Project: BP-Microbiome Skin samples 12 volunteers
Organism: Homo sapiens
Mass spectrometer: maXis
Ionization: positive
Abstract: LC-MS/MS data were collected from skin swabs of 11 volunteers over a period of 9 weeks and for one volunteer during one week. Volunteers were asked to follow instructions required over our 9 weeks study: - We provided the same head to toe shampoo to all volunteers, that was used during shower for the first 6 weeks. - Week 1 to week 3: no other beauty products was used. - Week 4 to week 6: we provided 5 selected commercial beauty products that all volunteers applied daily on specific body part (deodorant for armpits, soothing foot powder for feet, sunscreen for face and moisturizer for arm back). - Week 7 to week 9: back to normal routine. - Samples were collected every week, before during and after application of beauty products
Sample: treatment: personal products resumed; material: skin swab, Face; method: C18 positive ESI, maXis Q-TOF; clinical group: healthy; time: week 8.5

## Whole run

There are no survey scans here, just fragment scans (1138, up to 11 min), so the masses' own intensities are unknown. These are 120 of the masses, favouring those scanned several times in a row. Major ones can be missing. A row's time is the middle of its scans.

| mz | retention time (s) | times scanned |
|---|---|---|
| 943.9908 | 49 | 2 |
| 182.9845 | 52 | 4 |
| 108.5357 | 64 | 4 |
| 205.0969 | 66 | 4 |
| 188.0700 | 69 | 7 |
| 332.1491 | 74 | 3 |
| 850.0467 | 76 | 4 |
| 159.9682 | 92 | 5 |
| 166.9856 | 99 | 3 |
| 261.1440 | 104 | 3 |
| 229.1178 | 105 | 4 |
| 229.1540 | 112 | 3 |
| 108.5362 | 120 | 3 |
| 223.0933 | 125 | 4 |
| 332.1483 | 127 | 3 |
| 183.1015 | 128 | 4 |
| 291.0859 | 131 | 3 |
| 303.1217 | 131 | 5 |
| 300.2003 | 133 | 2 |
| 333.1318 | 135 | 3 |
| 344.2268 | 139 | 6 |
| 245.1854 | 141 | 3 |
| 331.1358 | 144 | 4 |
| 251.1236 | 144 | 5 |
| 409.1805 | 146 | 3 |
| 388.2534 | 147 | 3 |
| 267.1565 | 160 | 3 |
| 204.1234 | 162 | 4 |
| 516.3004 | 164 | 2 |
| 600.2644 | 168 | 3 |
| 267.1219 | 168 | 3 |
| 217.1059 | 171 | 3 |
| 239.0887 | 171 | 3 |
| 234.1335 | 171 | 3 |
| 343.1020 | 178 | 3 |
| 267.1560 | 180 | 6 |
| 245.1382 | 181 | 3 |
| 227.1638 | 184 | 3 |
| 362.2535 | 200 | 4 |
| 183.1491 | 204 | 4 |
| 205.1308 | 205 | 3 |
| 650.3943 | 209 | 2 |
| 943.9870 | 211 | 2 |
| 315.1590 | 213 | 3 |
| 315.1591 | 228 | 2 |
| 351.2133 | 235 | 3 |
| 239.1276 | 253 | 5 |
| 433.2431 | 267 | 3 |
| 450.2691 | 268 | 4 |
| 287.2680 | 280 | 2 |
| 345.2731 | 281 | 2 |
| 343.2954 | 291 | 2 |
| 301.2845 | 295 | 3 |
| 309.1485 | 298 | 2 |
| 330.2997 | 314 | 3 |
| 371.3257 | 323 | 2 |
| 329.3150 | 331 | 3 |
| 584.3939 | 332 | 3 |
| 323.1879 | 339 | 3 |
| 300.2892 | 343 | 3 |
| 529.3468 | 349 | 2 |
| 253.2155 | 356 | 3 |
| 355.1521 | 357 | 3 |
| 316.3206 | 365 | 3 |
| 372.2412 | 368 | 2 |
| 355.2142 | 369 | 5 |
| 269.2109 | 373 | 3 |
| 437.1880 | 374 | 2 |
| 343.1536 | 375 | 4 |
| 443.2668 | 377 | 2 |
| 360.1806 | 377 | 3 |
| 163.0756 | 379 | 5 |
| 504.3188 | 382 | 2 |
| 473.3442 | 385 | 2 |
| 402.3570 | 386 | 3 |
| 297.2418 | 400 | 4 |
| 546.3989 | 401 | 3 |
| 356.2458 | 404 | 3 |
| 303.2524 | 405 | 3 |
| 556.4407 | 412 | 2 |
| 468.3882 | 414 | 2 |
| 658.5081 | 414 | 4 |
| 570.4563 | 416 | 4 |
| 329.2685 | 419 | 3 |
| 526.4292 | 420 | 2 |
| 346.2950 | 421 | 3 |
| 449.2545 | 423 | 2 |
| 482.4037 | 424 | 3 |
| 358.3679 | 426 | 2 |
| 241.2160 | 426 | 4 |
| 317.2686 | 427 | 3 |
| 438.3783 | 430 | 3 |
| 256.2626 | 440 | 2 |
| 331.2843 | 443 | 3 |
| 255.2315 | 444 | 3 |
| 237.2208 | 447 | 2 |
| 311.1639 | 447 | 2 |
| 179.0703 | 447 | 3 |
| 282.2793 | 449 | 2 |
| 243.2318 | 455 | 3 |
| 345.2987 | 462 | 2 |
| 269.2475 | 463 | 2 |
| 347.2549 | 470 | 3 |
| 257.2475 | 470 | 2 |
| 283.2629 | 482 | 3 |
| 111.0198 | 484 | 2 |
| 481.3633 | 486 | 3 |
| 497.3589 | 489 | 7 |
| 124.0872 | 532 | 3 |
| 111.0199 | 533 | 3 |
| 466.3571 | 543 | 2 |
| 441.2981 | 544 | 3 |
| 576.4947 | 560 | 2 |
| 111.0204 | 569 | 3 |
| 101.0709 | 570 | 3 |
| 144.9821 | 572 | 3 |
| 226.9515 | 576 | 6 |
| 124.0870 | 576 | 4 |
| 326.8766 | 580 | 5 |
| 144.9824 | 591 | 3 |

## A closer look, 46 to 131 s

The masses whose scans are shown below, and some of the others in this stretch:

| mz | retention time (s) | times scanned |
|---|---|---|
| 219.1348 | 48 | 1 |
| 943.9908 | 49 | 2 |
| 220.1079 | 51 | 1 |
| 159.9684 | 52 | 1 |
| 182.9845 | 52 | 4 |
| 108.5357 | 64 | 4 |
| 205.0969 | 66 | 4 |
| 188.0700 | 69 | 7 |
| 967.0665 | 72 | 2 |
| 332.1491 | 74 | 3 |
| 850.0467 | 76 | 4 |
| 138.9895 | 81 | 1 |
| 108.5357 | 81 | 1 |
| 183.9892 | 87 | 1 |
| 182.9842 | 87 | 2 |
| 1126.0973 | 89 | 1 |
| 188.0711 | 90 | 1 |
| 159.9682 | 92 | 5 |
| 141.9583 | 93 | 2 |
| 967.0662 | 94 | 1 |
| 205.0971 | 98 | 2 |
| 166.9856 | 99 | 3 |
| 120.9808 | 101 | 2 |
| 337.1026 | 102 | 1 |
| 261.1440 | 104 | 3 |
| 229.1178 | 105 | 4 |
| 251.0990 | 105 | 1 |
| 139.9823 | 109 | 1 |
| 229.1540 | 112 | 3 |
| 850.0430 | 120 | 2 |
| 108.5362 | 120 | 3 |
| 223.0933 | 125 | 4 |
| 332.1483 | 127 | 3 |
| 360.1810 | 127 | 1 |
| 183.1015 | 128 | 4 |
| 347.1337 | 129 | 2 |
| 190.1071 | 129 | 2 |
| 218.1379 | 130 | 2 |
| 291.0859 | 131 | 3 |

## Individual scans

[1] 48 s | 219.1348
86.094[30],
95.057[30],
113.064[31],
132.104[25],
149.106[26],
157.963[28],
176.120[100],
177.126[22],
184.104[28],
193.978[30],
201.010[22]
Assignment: Ion formula C9H19N2O4+; adduct and structure open. This scan alone may not settle the call. Some main peaks are unassigned, so the spectrum may be mixed.

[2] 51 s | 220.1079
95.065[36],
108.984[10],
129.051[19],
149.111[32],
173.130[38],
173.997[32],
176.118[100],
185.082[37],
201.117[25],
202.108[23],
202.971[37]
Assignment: Ion formula probably C11H14N3O2+. This spectrum alone may not be enough to confirm it. Some main peaks are unassigned, so the spectrum may be mixed.

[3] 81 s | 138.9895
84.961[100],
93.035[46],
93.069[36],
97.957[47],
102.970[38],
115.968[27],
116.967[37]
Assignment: Likely inorganic or metal-containing ion. This scan alone may not settle the call. Confidence 0.64.

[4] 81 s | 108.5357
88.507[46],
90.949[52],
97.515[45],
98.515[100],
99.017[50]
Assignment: Likely inorganic or metal-containing ion. This scan alone may not settle the call. Confidence 0.75.

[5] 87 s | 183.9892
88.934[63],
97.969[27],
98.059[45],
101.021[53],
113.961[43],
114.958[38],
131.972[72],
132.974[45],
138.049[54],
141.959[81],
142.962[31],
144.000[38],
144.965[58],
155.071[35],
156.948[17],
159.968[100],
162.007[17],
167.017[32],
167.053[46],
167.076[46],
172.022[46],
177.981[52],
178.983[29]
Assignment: Likely inorganic or metal-containing ion. This scan alone may not settle the call. Confidence 0.76.

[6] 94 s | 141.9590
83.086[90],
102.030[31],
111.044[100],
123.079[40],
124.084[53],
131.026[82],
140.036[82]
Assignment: Ion formula probably C4NO3S+. Another ion of the same compound would help confirm this. Some main peaks are unassigned, so the spectrum may be mixed.

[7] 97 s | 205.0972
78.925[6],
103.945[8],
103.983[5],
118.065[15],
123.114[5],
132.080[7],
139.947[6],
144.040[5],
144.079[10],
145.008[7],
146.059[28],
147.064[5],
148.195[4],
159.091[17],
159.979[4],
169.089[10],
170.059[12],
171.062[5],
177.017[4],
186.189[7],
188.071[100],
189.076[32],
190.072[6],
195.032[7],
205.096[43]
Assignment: Likely Tryptophan, NC(Cc1c[nH]c2ccccc12)C(=O)O (C11H12N2O2, [M+H]+). Confidence 0.81.
Fragment ions:
  118.065: C8H8N+ (loss of C3H5NO2)
  132.080: C9H10N+ (loss of C2H3NO2)
  144.079: C10H10N+ (loss of CH3NO2)
  146.059: C9H8NO+ (loss of C2H5NO)
  159.091: C10H11N2+ tryptophan immonium
  170.059: C11H8NO+ (loss of H2O + NH3)
  188.071: C11H10NO2+ (loss of NH3)
  205.096: precursor
Candidates for C11H12N2O2 [M+H]+, with the chance of each:
  Tryptophan, NC(Cc1c[nH]c2ccccc12)C(=O)O 0.81
  none of these 0.19

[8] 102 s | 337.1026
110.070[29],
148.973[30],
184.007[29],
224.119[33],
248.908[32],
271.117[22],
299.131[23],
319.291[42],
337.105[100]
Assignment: Ion formula probably C18H18NaO5+. Another ion of the same compound would help confirm this.

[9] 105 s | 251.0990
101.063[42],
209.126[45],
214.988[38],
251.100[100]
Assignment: Ion formula probably C10H16N2NaO4+. Another ion of the same compound would help confirm this.

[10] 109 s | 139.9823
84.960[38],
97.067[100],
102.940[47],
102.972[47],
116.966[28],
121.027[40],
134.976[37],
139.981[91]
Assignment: Likely inorganic or metal-containing ion. This scan alone may not settle the call. Confidence 0.76.

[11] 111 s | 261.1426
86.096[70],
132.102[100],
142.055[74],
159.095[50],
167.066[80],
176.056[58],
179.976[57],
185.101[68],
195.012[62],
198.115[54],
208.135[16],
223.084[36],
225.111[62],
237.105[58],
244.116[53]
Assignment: Losses from the precursor: NH3 to 244.116. By mass alone: 86.096 C5H12N+. Commonly read as 86.096 (leucine or isoleucine immonium), though other structures fit.

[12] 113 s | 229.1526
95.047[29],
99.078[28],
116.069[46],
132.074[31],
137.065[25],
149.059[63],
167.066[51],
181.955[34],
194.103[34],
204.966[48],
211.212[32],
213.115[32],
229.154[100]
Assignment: Ion formula probably C11H21N2O3+. This scan alone may not settle the call. Some main peaks are unassigned, so the spectrum may be mixed.

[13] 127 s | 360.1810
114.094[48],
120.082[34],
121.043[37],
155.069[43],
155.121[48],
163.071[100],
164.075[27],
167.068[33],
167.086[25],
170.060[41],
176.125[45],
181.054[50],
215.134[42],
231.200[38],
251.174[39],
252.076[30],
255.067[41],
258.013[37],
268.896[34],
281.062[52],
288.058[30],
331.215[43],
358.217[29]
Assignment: Ion formula probably C20H26NO5+. Another ion of the same compound would help confirm this. Some main peaks are unassigned, so the spectrum may be mixed.

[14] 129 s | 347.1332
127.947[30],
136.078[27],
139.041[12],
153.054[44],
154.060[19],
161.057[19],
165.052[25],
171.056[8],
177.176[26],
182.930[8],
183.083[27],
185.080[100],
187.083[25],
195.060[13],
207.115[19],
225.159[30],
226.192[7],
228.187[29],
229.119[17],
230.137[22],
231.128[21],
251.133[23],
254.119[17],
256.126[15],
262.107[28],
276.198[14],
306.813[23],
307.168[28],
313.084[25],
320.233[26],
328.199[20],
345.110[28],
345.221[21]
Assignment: Ion formula probably C15H23O9+. Some main peaks are unassigned, so the spectrum may be mixed.

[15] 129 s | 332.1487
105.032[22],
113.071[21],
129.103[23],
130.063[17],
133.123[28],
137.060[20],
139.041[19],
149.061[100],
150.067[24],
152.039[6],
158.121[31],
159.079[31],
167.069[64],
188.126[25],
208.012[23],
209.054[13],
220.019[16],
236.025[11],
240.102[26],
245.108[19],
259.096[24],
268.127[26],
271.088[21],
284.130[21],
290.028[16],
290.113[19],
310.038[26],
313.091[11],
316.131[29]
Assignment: Likely formula C18H21NO5 ([M+H]+, ion C18H22NO5+). This scan alone may not settle the call. Confidence 0.72.
Fragment ions:
  137.060: C8H9O2+ (loss of C10H13NO3)
  149.061: C9H9O2+ (loss of C9H13NO3)
  159.079: C11H11O+ (loss of C7H11NO4)
  167.069: C9H11O3+ (loss of C9H11NO2)
  240.102: C15H14NO2+ (loss of C3H8O3)
  259.096: C15H15O4+ (loss of C3H7NO)
  284.130: C17H18NO3+ (loss of CH4O2)

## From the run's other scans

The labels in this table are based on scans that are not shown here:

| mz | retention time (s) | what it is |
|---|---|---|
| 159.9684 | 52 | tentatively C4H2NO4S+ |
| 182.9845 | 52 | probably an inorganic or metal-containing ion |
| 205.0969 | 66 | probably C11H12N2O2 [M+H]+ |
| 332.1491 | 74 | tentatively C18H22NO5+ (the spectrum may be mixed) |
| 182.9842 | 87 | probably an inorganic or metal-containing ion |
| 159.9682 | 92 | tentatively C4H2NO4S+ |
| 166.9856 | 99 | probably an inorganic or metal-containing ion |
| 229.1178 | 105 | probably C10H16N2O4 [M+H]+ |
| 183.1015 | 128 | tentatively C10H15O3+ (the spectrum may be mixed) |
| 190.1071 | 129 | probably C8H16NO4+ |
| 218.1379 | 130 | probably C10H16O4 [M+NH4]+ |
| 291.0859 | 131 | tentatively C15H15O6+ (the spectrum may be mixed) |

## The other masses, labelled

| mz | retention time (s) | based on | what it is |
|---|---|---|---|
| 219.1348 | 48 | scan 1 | probably C9H19N2O4+ (the spectrum may be mixed) |
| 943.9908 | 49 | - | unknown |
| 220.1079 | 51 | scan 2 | tentatively C11H14N3O2+ (the spectrum may be mixed) |
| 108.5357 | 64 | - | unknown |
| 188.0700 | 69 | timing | probably [M+H-NH3]+ of the molecule that gives 205.0969 (C11H12N2O2) |
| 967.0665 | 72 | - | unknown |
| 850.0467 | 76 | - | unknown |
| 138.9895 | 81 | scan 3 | probably an inorganic or metal-containing ion |
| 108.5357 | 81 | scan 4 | probably an inorganic or metal-containing ion |
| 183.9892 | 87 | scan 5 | probably an inorganic or metal-containing ion |
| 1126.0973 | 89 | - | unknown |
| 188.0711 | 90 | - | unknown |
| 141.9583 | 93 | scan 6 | tentatively C4NO3S+ (the spectrum may be mixed) |
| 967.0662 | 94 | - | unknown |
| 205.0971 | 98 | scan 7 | likely Tryptophan, C11H12N2O2 [M+H]+ |
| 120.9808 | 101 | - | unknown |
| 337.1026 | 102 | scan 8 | tentatively C18H18NaO5+ |
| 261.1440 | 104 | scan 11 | unknown |
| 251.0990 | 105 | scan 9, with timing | probably [M+Na]+ of the molecule that gives 229.1178 (C10H16N2O4) |
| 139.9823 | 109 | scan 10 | probably an inorganic or metal-containing ion |
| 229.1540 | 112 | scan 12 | tentatively C11H21N2O3+ (the spectrum may be mixed) |
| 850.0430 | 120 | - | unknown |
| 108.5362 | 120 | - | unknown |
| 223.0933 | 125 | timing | probably [M+Na]+ of the molecule that gives 218.1379 (C10H16O4) |
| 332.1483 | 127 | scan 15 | probably C18H21NO5 [M+H]+ |
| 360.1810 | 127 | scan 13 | tentatively C20H26NO5+ (the spectrum may be mixed) |
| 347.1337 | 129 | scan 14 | tentatively C15H23O9+ (the spectrum may be mixed) |

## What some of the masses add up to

- At 66 s, 2 masses probably come from one molecule, C11H12N2O2: 205.0969 [M+H]+ and 188.0700 [M+H-NH3]+.
- At 105 s, 2 masses probably come from one molecule, C10H16N2O4: 229.1178 [M+H]+ and 251.0990 [M+Na]+.
- At 130 s, 2 masses probably come from one molecule, C10H16O4: 218.1379 [M+NH4]+ and 223.0933 [M+Na]+.